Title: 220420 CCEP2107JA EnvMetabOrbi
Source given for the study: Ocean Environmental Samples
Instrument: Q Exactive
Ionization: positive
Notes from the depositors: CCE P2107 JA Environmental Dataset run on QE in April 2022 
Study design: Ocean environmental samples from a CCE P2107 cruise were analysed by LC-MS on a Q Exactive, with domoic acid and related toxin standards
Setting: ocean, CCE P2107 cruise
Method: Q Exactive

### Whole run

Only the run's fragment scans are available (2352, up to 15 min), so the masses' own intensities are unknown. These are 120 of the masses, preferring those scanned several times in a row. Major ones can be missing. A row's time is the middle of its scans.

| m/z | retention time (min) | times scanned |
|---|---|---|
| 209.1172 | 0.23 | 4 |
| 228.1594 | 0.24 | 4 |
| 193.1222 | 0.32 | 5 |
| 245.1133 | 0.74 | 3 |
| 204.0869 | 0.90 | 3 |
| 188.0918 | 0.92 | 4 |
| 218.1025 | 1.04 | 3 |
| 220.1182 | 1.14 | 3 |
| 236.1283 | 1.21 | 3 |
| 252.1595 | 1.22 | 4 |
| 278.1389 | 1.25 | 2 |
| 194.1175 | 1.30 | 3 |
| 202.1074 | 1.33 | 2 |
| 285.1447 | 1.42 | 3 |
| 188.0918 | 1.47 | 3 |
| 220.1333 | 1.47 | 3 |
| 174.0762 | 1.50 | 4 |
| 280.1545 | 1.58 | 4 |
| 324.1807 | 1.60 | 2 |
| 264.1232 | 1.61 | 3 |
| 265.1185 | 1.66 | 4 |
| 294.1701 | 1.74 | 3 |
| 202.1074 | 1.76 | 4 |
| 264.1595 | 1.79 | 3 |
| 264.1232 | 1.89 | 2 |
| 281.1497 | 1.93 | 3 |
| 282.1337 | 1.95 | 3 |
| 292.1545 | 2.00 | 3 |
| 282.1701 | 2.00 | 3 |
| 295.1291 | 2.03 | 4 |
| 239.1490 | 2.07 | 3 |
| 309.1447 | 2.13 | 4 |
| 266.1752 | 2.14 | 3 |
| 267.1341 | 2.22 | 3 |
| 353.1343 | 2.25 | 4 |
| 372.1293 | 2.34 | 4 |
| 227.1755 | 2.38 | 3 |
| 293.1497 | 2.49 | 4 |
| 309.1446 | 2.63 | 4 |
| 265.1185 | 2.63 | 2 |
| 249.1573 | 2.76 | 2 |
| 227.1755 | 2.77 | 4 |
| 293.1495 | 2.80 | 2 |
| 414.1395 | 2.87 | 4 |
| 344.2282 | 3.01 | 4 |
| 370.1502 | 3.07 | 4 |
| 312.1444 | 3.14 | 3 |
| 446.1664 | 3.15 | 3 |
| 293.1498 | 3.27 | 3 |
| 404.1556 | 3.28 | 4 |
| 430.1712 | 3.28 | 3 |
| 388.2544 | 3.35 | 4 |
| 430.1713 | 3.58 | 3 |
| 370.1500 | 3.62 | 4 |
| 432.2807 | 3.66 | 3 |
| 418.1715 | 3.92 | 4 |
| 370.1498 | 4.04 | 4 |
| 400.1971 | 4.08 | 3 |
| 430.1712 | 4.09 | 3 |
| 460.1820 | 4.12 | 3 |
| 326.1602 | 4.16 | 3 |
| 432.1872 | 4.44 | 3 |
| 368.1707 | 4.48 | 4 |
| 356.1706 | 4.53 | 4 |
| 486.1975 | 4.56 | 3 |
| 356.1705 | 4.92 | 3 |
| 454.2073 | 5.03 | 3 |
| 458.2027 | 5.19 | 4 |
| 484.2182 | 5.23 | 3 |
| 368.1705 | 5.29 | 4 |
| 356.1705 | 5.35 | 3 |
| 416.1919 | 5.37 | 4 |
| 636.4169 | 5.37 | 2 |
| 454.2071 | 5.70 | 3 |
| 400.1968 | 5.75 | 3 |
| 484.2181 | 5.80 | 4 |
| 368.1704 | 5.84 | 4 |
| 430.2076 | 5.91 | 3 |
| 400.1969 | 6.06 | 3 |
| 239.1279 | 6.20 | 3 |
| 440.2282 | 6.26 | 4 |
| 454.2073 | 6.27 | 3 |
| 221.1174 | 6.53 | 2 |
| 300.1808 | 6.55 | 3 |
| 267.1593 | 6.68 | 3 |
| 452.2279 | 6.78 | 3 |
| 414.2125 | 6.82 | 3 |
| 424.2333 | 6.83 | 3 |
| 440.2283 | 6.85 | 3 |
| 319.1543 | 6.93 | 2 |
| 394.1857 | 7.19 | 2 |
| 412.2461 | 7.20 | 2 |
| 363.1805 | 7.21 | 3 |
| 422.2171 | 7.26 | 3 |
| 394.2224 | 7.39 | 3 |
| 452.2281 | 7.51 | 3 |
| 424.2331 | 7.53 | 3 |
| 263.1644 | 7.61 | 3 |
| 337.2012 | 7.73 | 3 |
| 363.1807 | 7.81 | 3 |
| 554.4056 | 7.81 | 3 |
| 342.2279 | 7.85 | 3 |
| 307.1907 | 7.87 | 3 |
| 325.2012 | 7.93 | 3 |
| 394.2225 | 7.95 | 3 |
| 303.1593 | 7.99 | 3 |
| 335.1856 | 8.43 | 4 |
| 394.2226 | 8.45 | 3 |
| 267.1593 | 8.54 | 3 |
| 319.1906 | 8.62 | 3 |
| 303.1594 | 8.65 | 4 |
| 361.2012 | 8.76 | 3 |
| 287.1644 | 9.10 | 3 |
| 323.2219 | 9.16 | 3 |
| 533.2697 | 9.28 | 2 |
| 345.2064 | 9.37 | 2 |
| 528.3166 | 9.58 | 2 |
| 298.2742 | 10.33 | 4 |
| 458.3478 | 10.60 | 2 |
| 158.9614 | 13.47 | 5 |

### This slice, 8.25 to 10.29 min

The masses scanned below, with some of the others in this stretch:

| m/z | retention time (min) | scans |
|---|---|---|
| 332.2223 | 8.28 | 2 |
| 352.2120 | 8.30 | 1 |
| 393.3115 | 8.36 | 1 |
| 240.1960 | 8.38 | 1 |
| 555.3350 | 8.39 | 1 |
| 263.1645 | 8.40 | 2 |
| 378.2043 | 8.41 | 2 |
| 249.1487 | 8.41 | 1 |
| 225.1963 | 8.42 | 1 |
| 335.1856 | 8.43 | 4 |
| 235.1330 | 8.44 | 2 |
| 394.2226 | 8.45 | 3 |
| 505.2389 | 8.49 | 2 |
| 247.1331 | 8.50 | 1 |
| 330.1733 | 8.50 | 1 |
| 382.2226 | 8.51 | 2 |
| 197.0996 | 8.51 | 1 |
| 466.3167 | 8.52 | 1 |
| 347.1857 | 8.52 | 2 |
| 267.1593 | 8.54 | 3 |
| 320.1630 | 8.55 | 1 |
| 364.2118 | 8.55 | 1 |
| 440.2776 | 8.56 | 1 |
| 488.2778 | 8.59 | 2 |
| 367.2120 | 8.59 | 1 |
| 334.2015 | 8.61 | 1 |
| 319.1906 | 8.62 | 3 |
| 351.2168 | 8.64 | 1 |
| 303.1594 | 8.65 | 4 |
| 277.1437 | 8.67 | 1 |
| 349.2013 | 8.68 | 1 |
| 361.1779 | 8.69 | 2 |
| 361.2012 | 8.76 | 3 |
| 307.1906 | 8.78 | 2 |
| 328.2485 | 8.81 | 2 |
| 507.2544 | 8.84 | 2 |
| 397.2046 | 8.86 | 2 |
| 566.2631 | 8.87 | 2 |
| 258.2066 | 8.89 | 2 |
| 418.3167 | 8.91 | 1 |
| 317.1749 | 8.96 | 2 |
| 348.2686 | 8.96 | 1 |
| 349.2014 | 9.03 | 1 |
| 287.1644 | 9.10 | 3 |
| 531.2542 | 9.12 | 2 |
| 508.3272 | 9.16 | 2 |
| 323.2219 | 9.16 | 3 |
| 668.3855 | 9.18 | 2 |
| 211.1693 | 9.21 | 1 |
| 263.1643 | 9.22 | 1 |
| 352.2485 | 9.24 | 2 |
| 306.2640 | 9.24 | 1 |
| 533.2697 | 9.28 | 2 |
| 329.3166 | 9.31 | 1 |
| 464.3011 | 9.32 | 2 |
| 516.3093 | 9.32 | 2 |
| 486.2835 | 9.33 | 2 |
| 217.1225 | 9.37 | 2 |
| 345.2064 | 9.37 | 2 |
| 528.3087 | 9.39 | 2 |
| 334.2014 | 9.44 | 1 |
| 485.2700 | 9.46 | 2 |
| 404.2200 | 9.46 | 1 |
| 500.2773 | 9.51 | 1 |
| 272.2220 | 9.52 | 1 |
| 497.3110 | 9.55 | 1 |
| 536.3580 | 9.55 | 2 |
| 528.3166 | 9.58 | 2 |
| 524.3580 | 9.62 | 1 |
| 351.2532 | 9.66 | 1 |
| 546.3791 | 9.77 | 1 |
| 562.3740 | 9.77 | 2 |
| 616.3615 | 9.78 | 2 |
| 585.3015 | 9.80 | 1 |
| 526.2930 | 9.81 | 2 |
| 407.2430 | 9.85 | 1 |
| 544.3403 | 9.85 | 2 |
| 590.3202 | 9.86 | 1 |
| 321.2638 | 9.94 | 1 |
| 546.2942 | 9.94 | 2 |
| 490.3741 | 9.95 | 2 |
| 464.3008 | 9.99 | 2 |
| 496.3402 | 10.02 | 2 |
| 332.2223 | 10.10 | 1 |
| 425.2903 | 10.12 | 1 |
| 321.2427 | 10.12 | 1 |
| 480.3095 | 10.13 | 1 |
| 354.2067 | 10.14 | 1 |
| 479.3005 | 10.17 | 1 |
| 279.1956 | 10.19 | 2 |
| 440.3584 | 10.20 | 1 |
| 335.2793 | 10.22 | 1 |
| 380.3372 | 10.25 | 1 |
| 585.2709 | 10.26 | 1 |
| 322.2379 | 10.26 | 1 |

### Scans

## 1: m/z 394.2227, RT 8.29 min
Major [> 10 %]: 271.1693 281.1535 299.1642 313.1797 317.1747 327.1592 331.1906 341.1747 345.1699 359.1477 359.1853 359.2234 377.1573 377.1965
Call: Ion C21H32NO6+, likely [M+NH4]+ of C21H28O6; structure open.
Annotated peaks: 377.1965 = C21H29O6+ loss of NH3; 359.1853 = C21H27O5+ loss of H2O + NH3; 345.1699 = C20H25O5+; 341.1747 = C21H25O4+ loss of 2 H2O + NH3; 331.1906 = C20H27O4+ loss of CH5NO2; 327.1592 = C20H23O4+; 317.1747 = C19H25O4+ loss of C2H7NO2; 313.1797 = C20H25O3+; 299.1642 = C19H23O3+; 281.1535 = C19H21O2+; 271.1693 = C18H23O2+

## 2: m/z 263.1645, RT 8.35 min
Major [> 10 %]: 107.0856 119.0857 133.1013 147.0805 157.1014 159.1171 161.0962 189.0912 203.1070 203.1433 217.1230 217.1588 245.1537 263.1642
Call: Composition C16H23O3+; not identified further.
Annotated peaks: 263.1642 = C16H23O3+ (precursor); 245.1537 = C16H21O2+ loss of H2O; 217.1588 = C15H21O+ loss of CH2O2; 217.1230 = C14H17O2+ loss of C2H6O; 203.1433 = C14H19O+ loss of C2H4O2; 203.1070 = C13H15O2+ loss of C3H8O; 189.0912 = C12H13O2+ loss of C4H10O; 161.0962 = C11H13O+; 159.1171 = C12H15+; 157.1014 = C12H13+; 147.0805 = C10H11O+; 119.0857 = C9H11+; 107.0856 = C8H11+

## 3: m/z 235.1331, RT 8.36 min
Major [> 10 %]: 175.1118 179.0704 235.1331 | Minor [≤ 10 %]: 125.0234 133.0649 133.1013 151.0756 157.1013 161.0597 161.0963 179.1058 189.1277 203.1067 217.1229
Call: Composition C14H19O3+; not identified further.
Annotated peaks: 235.1331 = C14H19O3+ (precursor); 217.1229 = C14H17O2+ loss of H2O; 203.1067 = C13H15O2+ loss of CH4O; 189.1277 = C13H17O+ loss of CH2O2; 179.0704 = C10H11O3+ loss of C4H8; 175.1118 = C12H15O+ loss of C2H4O2; 161.0963 = C11H13O+ loss of C3H6O2; 161.0597 = C10H9O2+ loss of C4H10O; 157.1013 = C12H13+ loss of C2H6O3; 151.0756 = C9H11O2+ loss of C5H8O; 133.0649 = C9H9O+; 125.0234 = C6H5O3+

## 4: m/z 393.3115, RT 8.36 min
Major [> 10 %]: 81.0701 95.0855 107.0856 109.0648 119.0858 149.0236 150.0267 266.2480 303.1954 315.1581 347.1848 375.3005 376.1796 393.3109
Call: Ion formula probably C23H41N2O3+.
Annotated peaks: 393.3109 = C23H41N2O3+ (precursor); 375.3005 = C23H39N2O2+ loss of H2O; 266.2480 = C17H32NO+; 149.0236 = C8H5O3+; 119.0858 = C9H11+; 109.0648 = C7H9O+; 107.0856 = C8H11+; 95.0855 = C7H11+; 81.0701 = C6H9+

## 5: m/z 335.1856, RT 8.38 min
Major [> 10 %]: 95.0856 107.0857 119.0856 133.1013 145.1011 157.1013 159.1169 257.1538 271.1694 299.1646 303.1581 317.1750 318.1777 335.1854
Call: Composition C19H27O5+; not identified further.
Annotated peaks: 335.1854 = C19H27O5+ (precursor); 317.1750 = C19H25O4+ loss of H2O; 299.1646 = C19H23O3+ loss of 2 H2O; 271.1694 = C18H23O2+ loss of CH2O2 + H2O; 257.1538 = C17H21O2+ loss of C2H6O3; 159.1169 = C12H15+; 157.1013 = C12H13+; 119.0856 = C9H11+; 107.0857 = C8H11+; 95.0856 = C7H11+

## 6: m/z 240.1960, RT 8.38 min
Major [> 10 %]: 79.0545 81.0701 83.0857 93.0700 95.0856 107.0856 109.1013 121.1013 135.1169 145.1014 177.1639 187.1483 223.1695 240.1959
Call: Composition C14H26NO2+; not identified further.
Annotated peaks: 240.1959 = C14H26NO2+ (precursor); 223.1695 = C14H23O2+ loss of NH3; 187.1483 = C14H19+ loss of 2 H2O + NH3; 177.1639 = C13H21+ loss of CH5NO2; 135.1169 = C10H15+; 109.1013 = C8H13+; 107.0856 = C8H11+; 95.0856 = C7H11+; 93.0700 = C7H9+; 83.0857 = C6H11+; 81.0701 = C6H9+; 79.0545 = C6H7+

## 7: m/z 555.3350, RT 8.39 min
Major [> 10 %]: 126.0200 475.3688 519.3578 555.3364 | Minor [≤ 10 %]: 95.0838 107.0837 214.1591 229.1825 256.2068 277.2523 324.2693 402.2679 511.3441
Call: Neutral losses: HCl to 519.3578, HPO3 to 475.3688. Formula: undetermined. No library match.

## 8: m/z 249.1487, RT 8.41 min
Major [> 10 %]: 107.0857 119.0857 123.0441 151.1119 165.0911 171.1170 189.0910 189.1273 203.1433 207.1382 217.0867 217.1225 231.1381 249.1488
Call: Composition C15H21O3+; not identified further.
Annotated peaks: 249.1488 = C15H21O3+ (precursor); 231.1381 = C15H19O2+ loss of H2O; 217.1225 = C14H17O2+ loss of CH4O; 207.1382 = C13H19O2+ loss of C2H2O; 203.1433 = C14H19O+ loss of CH2O2; 189.1273 = C13H17O+ loss of C2H4O2; 189.0910 = C12H13O2+ loss of C3H8O; 171.1170 = C13H15+ loss of C2H6O3; 165.0911 = C10H13O2+ loss of C5H8O; 151.1119 = C10H15O+ loss of C5H6O2; 123.0441 = C7H7O2+; 119.0857 = C9H11+; 107.0857 = C8H11+

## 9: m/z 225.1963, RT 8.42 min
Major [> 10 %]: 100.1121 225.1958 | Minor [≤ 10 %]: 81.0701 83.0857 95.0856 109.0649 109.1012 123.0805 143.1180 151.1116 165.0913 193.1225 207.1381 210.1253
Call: [M+H]+ of C13H24N2O: Dicyclohexylurea, O=C(NC1CCCCC1)NC1CCCCC1.
Chance of each structure for C13H24N2O [M+H]+: Dicyclohexylurea, O=C(NC1CCCCC1)NC1CCCCC1 (0.95); other (0.05)
Annotated peaks: 225.1958 = C13H25N2O+ (precursor); 143.1180 = C7H15N2O+ (piece *NC(=O)NC1CCCCC1); 123.0805 = C8H11O+; 109.0649 = C7H9O+; 100.1121 = C6H14N+ (piece *NC1CCCCC1); 83.0857 = C6H11+ (piece *C1CCCCC1); 81.0701 = C6H9+

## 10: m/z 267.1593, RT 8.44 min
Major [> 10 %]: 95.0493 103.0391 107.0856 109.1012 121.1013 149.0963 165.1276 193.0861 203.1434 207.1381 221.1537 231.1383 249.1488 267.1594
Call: Composition C15H23O4+; not identified further.
Annotated peaks: 267.1594 = C15H23O4+ (precursor); 249.1488 = C15H21O3+ loss of H2O; 231.1383 = C15H19O2+ loss of 2 H2O; 221.1537 = C14H21O2+ loss of CH2O2; 207.1381 = C13H19O2+ loss of C2H4O2; 203.1434 = C14H19O+ loss of CH2O2 + H2O; 193.0861 = C11H13O3+ loss of C4H10O; 165.1276 = C11H17O+; 149.0963 = C10H13O+; 109.1012 = C8H13+; 107.0856 = C8H11+; 103.0391 = C4H7O3+; 95.0493 = C6H7O+

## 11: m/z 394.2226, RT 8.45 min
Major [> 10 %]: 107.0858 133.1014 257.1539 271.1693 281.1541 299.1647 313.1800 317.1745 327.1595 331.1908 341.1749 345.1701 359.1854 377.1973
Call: Ion C21H32NO6+, likely [M+NH4]+ of C21H28O6; structure open.
Annotated peaks: 377.1973 = C21H29O6+ loss of NH3; 359.1854 = C21H27O5+ loss of H2O + NH3; 345.1701 = C20H25O5+; 341.1749 = C21H25O4+ loss of 2 H2O + NH3; 331.1908 = C20H27O4+ loss of CH5NO2; 327.1595 = C20H23O4+; 317.1745 = C19H25O4+ loss of C2H7NO2; 313.1800 = C20H25O3+; 299.1647 = C19H23O3+; 281.1541 = C19H21O2+; 271.1693 = C18H23O2+; 257.1539 = C17H21O2+; 107.0858 = C8H11+

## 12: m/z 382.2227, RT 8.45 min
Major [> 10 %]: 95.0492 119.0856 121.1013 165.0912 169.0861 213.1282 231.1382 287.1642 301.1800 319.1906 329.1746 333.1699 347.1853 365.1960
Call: Ion C20H32NO6+, likely [M+NH4]+ of C20H28O6; structure open.
Annotated peaks: 365.1960 = C20H29O6+ loss of NH3; 347.1853 = C20H27O5+ loss of H2O + NH3; 333.1699 = C19H25O5+; 329.1746 = C20H25O4+ loss of 2 H2O + NH3; 319.1906 = C19H27O4+ loss of CH5NO2; 301.1800 = C19H25O3+; 287.1642 = C18H23O3+; 231.1382 = C15H19O2+; 169.0861 = C9H13O3+; 165.0912 = C10H13O2+; 119.0856 = C9H11+; 95.0492 = C6H7O+

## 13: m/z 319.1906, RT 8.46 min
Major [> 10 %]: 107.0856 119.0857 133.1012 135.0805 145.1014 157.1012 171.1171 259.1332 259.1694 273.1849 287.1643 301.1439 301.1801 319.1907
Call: Composition C19H27O4+; not identified further.
Annotated peaks: 319.1907 = C19H27O4+ (precursor); 301.1801 = C19H25O3+ loss of H2O; 287.1643 = C18H23O3+ loss of CH4O; 273.1849 = C18H25O2+ loss of CH2O2; 259.1694 = C17H23O2+ loss of C2H4O2; 259.1332 = C16H19O3+ loss of C3H8O; 171.1171 = C13H15+; 157.1012 = C12H13+; 135.0805 = C9H11O+; 119.0857 = C9H11+; 107.0856 = C8H11+

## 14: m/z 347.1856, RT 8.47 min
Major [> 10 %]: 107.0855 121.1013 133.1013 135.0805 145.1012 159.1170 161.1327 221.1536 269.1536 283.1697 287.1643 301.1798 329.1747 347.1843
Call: Composition C20H27O5+; not identified further.
Annotated peaks: 347.1843 = C20H27O5+ (precursor); 329.1747 = C20H25O4+ loss of H2O; 301.1798 = C19H25O3+ loss of CH2O2; 287.1643 = C18H23O3+ loss of C2H4O2; 283.1697 = C19H23O2+ loss of CH2O2 + H2O; 269.1536 = C18H21O2+ loss of C2H6O3; 221.1536 = C14H21O2+; 161.1327 = C12H17+; 159.1170 = C12H15+; 135.0805 = C9H11O+; 107.0855 = C8H11+

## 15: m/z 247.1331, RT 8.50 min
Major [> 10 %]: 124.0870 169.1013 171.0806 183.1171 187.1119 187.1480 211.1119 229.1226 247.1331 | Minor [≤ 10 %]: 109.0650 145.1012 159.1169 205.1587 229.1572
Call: Composition C15H19O3+; not identified further.
Annotated peaks: 247.1331 = C15H19O3+ (precursor); 229.1226 = C15H17O2+ loss of H2O; 211.1119 = C15H15O+ loss of 2 H2O; 187.1119 = C13H15O+ loss of C2H4O2; 183.1171 = C14H15+ loss of CH2O2 + H2O; 171.0806 = C12H11O+ loss of C3H8O2; 169.1013 = C13H13+ loss of C2H6O3; 159.1169 = C12H15+ loss of C3H4O3; 109.0650 = C7H9O+

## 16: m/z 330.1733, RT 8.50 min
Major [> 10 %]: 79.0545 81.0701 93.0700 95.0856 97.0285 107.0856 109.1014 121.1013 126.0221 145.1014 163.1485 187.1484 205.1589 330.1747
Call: Tentatively the lipid FA 14:3 amide of taurine (C16H27NO4S, [M+H]+).
Annotated peaks: 330.1747 = C16H28NO4S+ (precursor); 205.1589 = C14H21O+; 187.1484 = C14H19+; 163.1485 = C12H19+; 126.0221 = C2H8NO3S+; 109.1014 = C8H13+; 107.0856 = C8H11+; 97.0285 = C5H5O2+; 95.0856 = C7H11+; 93.0700 = C7H9+; 81.0701 = C6H9+; 79.0545 = C6H7+

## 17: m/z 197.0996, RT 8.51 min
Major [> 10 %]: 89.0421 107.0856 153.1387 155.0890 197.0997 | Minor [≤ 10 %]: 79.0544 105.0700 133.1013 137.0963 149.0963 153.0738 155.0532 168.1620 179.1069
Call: Composition C11H17OS+; not identified further.
Annotated peaks: 197.0997 = C11H17OS+ (precursor); 155.0890 = C9H15S+ loss of C2H2O; 155.0532 = C8H11OS+ loss of C3H6; 153.0738 = C9H13S+ loss of C2H4O; 149.0963 = C10H13O+ loss of CH4S; 137.0963 = C9H13O+ loss of C2H4S; 107.0856 = C8H11+ loss of C3H6OS; 105.0700 = C8H9+ loss of C3H8OS; 89.0421 = C4H9S+; 79.0544 = C6H7+

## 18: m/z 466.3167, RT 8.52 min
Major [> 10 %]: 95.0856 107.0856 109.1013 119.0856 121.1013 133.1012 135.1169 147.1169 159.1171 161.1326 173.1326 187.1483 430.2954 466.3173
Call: Composition C26H44NO6+; not identified further.
Annotated peaks: 466.3173 = C26H44NO6+ (precursor); 430.2954 = C26H40NO4+ loss of 2 H2O; 187.1483 = C14H19+; 173.1326 = C13H17+; 161.1326 = C12H17+; 159.1171 = C12H15+; 147.1169 = C11H15+; 135.1169 = C10H15+; 119.0856 = C9H11+; 109.1013 = C8H13+; 107.0856 = C8H11+; 95.0856 = C7H11+

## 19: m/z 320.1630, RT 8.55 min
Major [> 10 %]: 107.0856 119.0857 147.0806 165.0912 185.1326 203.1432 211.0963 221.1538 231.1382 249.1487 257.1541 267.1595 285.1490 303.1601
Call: Ion formula probably C15H27ClNO4+.
Annotated peaks: 285.1490 = C15H24ClNO2+•; 221.1538 = C14H21O2+; 203.1432 = C14H19O+; 185.1326 = C14H17+; 165.0912 = C10H13O2+; 147.0806 = C10H11O+; 119.0857 = C9H11+; 107.0856 = C8H11+

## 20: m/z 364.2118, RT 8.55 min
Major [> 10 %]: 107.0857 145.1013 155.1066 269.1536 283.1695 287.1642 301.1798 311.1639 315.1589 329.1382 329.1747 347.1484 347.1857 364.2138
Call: Ion C20H30NO5+, likely [M+NH4]+ of C20H26O5; structure open.
Annotated peaks: 364.2138 = C20H30NO5+ (precursor); 347.1857 = C20H27O5+ loss of NH3; 329.1747 = C20H25O4+ loss of H2O + NH3; 315.1589 = C19H23O4+; 311.1639 = C20H23O3+ loss of 2 H2O + NH3; 301.1798 = C19H25O3+ loss of CH5NO2; 287.1642 = C18H23O3+ loss of C2H7NO2; 283.1695 = C19H23O2+; 269.1536 = C18H21O2+; 155.1066 = C9H15O2+; 107.0857 = C8H11+

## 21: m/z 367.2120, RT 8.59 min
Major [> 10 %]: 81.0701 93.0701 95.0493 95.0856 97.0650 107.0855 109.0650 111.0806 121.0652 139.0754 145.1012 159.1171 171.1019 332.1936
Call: Composition C20H31O6+; not identified further.
Annotated peaks: 171.1019 = C9H15O3+; 159.1171 = C12H15+; 139.0754 = C8H11O2+; 121.0652 = C8H9O+; 111.0806 = C7H11O+; 109.0650 = C7H9O+; 107.0855 = C8H11+; 97.0650 = C6H9O+; 95.0856 = C7H11+; 95.0493 = C6H7O+; 93.0701 = C7H9+; 81.0701 = C6H9+

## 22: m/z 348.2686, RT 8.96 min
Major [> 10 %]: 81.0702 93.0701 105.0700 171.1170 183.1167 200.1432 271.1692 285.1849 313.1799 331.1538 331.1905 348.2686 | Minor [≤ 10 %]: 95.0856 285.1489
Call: Low-mass fragments fit 171.1170 C13H15+, 105.0700 C8H9+, 95.0856 C7H11+, 93.0701 C7H9+, 81.0702 C6H9+. Formula: undetermined. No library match.

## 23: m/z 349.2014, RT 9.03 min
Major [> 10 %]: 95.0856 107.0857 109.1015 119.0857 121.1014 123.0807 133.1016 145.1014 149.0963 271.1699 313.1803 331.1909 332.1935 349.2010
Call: Ion C20H29O5+, likely [M+H]+ of C20H28O5; structure open.
Annotated peaks: 349.2010 = C20H29O5+ (precursor); 331.1909 = C20H27O4+ loss of H2O; 313.1803 = C20H25O3+ loss of 2 H2O; 271.1699 = C18H23O2+ loss of C2H6O3; 149.0963 = C10H13O+; 123.0807 = C8H11O+; 119.0857 = C9H11+; 109.1015 = C8H13+; 107.0857 = C8H11+; 95.0856 = C7H11+

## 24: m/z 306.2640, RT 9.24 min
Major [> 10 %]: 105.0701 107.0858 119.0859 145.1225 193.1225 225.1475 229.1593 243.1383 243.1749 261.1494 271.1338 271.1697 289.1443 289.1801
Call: Ion formula probably C16H36NO4+. The call may need more than this one scan.

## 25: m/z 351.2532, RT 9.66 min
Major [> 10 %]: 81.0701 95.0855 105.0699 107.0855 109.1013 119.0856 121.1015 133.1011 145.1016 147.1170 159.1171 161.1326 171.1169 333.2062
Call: Ion C21H35O4+, likely [M+H]+ of C21H34O4; structure open. A better scan would help confirm this.
Annotated peaks: 171.1169 = C13H15+; 161.1326 = C12H17+; 159.1171 = C12H15+; 147.1170 = C11H15+; 119.0856 = C9H11+; 109.1013 = C8H13+; 107.0855 = C8H11+; 105.0699 = C8H9+; 95.0855 = C7H11+; 81.0701 = C6H9+

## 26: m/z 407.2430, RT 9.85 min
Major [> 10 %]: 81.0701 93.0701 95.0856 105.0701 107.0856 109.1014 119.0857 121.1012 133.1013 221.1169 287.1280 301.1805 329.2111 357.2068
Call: Ion C23H35O6+, likely [M+H]+ of C23H34O6; structure open.
Annotated peaks: 357.2068 = C22H29O4+; 329.2111 = C21H29O3+ loss of C2H6O3; 301.1805 = C19H25O3+; 221.1169 = C13H17O3+; 119.0857 = C9H11+; 109.1014 = C8H13+; 107.0856 = C8H11+; 105.0701 = C8H9+; 95.0856 = C7H11+; 93.0701 = C7H9+; 81.0701 = C6H9+

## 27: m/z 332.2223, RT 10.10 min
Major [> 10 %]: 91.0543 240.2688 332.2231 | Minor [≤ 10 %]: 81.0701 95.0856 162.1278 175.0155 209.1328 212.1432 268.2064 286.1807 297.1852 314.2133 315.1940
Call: Ion formula probably C20H30NO3+.
Annotated peaks: 332.2231 = C20H30NO3+ (precursor); 297.1852 = C20H25O2+ loss of H2O + NH3; 286.1807 = C18H24NO2+ loss of C2H6O; 268.2064 = C19H26N+ loss of CH2O2 + H2O; 212.1432 = C15H18N+; 162.1278 = C11H16N+; 95.0856 = C7H11+; 91.0543 = C7H7+; 81.0701 = C6H9+

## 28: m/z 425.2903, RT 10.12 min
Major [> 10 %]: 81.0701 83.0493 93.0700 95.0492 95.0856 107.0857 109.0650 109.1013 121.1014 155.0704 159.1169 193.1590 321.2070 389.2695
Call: Ion C24H41O6+, likely [M+H]+ of C24H40O6; structure open.
Annotated peaks: 389.2695 = C24H37O4+ loss of 2 H2O; 321.2070 = C19H29O4+; 193.1590 = C13H21O+; 159.1169 = C12H15+; 155.0704 = C8H11O3+; 109.1013 = C8H13+; 109.0650 = C7H9O+; 107.0857 = C8H11+; 95.0856 = C7H11+; 95.0492 = C6H7O+; 93.0700 = C7H9+; 83.0493 = C5H7O+; 81.0701 = C6H9+

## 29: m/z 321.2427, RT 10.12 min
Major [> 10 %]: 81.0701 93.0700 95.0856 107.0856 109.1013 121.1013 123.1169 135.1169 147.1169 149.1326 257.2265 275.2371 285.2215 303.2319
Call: Composition C20H33O3+; not identified further.
Annotated peaks: 303.2319 = C20H31O2+ loss of H2O; 285.2215 = C20H29O+ loss of 2 H2O; 275.2371 = C19H31O+ loss of CH2O2; 257.2265 = C19H29+ loss of CH2O2 + H2O; 149.1326 = C11H17+; 147.1169 = C11H15+; 135.1169 = C10H15+; 123.1169 = C9H15+; 109.1013 = C8H13+; 107.0856 = C8H11+; 95.0856 = C7H11+; 93.0700 = C7H9+; 81.0701 = C6H9+

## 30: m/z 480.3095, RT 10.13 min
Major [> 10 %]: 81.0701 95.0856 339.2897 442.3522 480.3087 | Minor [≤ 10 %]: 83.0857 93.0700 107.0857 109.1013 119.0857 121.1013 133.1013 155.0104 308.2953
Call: [M+H]+ of LPE 18:1, C23H46NO7P (rule-based lipid annotation).
Annotated peaks: 480.3087 = C23H47NO7P+ (precursor); 339.2897 = C21H39O3+; 308.2953 = C20H38NO+; 155.0104 = C3H8O5P+; 119.0857 = C9H11+; 109.1013 = C8H13+; 107.0857 = C8H11+; 95.0856 = C7H11+; 93.0700 = C7H9+; 83.0857 = C6H11+; 81.0701 = C6H9+

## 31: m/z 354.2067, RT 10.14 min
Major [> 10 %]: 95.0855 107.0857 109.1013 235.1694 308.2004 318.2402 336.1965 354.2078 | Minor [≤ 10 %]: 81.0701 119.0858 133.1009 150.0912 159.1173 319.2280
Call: Composition C22H28NO3+; not identified further.
Annotated peaks: 354.2078 = C22H28NO3+ (precursor); 336.1965 = C22H26NO2+ loss of H2O; 308.2004 = C21H26NO+ loss of CH2O2; 235.1694 = C15H23O2+; 159.1173 = C12H15+; 150.0912 = C9H12NO+; 119.0858 = C9H11+; 109.1013 = C8H13+; 107.0857 = C8H11+; 95.0855 = C7H11+; 81.0701 = C6H9+

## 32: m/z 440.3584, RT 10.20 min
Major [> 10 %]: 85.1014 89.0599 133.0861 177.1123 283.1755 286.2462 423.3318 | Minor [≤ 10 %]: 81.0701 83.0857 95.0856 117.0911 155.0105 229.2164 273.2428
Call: Ion C22H50NO7+, likely [M+NH4]+ of C22H46O7; structure open.
Chance of each structure for C22H46O7 [M+NH4]+: CCCCCCCCCCOCCOCCOCCOCCOCCOCCO (0.44); CC(C)CCCCCCCOCCOCCOCCOCCOCCOCCO (0.05); other (0.51)
Annotated peaks: 423.3318 = C22H47O7+ loss of NH3; 283.1755 = C12H27O7+; 229.2164 = C14H29O2+; 177.1123 = C8H17O4+; 89.0599 = C4H9O2+; 85.1014 = C6H13+

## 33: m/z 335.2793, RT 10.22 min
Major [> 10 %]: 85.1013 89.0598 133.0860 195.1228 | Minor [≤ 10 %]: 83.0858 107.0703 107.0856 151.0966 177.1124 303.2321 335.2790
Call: Ion C18H39O5+, likely [M+H]+ of C18H38O5; structure open.
Annotated peaks: 335.2790 = C18H39O5+ (precursor); 195.1228 = C8H19O5+; 151.0966 = C6H15O4+; 107.0703 = C4H11O3+; 85.1013 = C6H13+

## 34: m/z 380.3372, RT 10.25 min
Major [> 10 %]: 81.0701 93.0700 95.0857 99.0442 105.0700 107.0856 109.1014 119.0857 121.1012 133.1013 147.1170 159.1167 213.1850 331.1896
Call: Composition C20H46NO5+; not identified further.
Annotated peaks: 159.1167 = C12H15+; 147.1170 = C11H15+; 119.0857 = C9H11+; 109.1014 = C8H13+; 107.0856 = C8H11+; 105.0700 = C8H9+; 99.0442 = C5H7O2+; 95.0857 = C7H11+; 93.0700 = C7H9+; 81.0701 = C6H9+

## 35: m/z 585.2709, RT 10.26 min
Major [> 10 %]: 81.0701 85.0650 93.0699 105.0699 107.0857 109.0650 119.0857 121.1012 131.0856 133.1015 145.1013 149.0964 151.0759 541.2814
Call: Ion C33H37N4O6+, likely [M+H]+ of C33H36N4O6; structure open. A better scan would help confirm this.
Annotated peaks: 541.2814 = C32H37N4O4+ loss of CO2; 151.0759 = C9H11O2+; 149.0964 = C10H13O+; 131.0856 = C10H11+; 119.0857 = C9H11+; 109.0650 = C7H9O+; 107.0857 = C8H11+; 105.0699 = C8H9+; 93.0699 = C7H9+; 85.0650 = C5H9O+; 81.0701 = C6H9+

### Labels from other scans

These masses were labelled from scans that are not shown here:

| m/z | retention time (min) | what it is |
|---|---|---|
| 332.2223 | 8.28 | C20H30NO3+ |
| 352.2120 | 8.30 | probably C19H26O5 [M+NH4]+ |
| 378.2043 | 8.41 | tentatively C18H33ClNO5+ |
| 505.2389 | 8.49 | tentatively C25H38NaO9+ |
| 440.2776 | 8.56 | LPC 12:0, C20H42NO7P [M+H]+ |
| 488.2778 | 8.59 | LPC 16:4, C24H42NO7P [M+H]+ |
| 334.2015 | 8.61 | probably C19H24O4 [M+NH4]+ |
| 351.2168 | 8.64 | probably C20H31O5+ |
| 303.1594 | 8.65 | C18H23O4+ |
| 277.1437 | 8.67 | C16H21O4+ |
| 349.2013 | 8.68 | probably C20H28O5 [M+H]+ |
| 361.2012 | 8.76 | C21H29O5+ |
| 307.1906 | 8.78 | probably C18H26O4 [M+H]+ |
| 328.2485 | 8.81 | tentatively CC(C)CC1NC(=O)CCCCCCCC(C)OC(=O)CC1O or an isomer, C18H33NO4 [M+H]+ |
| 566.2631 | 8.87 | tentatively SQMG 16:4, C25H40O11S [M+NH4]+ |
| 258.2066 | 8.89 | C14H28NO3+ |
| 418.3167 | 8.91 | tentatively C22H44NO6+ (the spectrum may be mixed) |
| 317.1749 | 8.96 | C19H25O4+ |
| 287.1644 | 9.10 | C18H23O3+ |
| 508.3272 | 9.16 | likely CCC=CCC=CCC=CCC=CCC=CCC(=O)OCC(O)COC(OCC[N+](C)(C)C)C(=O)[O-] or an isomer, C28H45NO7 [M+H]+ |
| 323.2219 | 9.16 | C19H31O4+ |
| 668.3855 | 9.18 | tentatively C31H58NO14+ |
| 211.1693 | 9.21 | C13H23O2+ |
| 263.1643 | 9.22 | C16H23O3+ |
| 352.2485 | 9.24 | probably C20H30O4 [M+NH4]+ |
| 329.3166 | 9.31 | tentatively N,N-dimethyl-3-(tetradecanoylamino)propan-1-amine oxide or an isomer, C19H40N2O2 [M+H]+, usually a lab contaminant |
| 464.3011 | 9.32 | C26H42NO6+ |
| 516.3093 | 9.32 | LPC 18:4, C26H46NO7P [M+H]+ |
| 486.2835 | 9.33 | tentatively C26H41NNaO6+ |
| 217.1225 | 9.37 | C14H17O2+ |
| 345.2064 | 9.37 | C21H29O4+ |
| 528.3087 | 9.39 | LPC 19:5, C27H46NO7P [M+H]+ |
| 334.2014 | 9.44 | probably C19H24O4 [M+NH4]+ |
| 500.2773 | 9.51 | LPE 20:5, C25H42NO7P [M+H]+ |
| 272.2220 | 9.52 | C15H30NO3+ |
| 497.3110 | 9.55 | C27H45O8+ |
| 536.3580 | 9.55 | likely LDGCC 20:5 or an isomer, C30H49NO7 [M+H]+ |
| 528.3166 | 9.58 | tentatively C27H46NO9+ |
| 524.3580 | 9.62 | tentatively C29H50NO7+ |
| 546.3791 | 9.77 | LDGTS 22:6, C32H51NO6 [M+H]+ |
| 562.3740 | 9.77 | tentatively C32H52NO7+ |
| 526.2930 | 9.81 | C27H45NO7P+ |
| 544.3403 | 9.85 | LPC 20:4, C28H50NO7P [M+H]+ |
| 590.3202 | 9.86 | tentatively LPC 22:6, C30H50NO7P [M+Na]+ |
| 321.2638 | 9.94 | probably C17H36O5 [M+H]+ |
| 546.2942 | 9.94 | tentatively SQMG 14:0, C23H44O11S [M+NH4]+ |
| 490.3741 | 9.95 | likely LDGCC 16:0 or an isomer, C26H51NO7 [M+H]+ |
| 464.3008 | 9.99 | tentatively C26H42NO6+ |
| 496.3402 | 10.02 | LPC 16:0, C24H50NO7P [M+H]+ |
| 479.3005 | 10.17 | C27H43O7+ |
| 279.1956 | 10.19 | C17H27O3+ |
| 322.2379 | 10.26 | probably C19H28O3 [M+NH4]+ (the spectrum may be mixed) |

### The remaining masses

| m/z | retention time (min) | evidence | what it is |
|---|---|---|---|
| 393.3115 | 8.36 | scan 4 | tentatively C23H41N2O3+ |
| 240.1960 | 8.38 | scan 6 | C14H26NO2+ |
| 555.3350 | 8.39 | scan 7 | unknown |
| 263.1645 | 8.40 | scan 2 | C16H23O3+ |
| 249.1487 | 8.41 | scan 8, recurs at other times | C15H21O3+ (perhaps background, or a peak's tail) |
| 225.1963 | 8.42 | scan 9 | Dicyclohexylurea, C13H24N2O [M+H]+, usually a lab contaminant |
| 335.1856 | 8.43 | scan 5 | C19H27O5+ |
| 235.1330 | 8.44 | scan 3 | C14H19O3+ |
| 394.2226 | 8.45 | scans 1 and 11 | probably C21H28O6 [M+NH4]+ |
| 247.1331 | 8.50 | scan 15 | C15H19O3+ |
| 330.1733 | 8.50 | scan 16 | tentatively FA 14:3 amide of taurine, C16H27NO4S [M+H]+ |
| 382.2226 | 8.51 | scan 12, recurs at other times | probably C20H28O6 [M+NH4]+ (perhaps background, or a peak's tail) |
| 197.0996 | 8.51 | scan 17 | C11H17OS+ |
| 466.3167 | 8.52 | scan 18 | C26H44NO6+ |
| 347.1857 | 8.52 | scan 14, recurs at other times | C20H27O5+ (perhaps background, or a peak's tail) |
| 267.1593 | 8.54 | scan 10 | C15H23O4+ |
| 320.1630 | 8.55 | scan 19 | tentatively C15H27ClNO4+ |
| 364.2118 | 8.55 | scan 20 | probably C20H26O5 [M+NH4]+ |
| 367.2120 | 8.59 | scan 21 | C20H31O6+ |
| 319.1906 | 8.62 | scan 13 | C19H27O4+ |
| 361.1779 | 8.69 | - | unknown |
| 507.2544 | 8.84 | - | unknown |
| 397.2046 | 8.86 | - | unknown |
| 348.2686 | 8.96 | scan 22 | unknown |
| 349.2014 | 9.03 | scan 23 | probably C20H28O5 [M+H]+ |
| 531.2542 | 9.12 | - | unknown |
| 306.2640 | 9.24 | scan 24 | tentatively C16H36NO4+ |
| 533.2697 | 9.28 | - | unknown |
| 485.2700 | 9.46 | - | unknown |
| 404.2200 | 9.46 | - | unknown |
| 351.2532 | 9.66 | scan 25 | probably C21H34O4 [M+H]+ |
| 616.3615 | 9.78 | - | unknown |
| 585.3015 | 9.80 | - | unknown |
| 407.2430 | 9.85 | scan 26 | probably C23H34O6 [M+H]+ |
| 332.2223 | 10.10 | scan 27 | tentatively C20H30NO3+ |
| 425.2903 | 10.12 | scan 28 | probably C24H40O6 [M+H]+ |
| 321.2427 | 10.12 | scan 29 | C20H33O3+ |
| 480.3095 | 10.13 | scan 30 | LPE 18:1, C23H46NO7P [M+H]+ |
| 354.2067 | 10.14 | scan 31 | C22H28NO3+ |
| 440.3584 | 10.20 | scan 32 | probably C22H46O7 [M+NH4]+ |
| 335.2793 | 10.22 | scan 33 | probably C18H38O5 [M+H]+ |
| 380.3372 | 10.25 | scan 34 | C20H46NO5+ |
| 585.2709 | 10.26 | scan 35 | probably C33H36N4O6 [M+H]+ |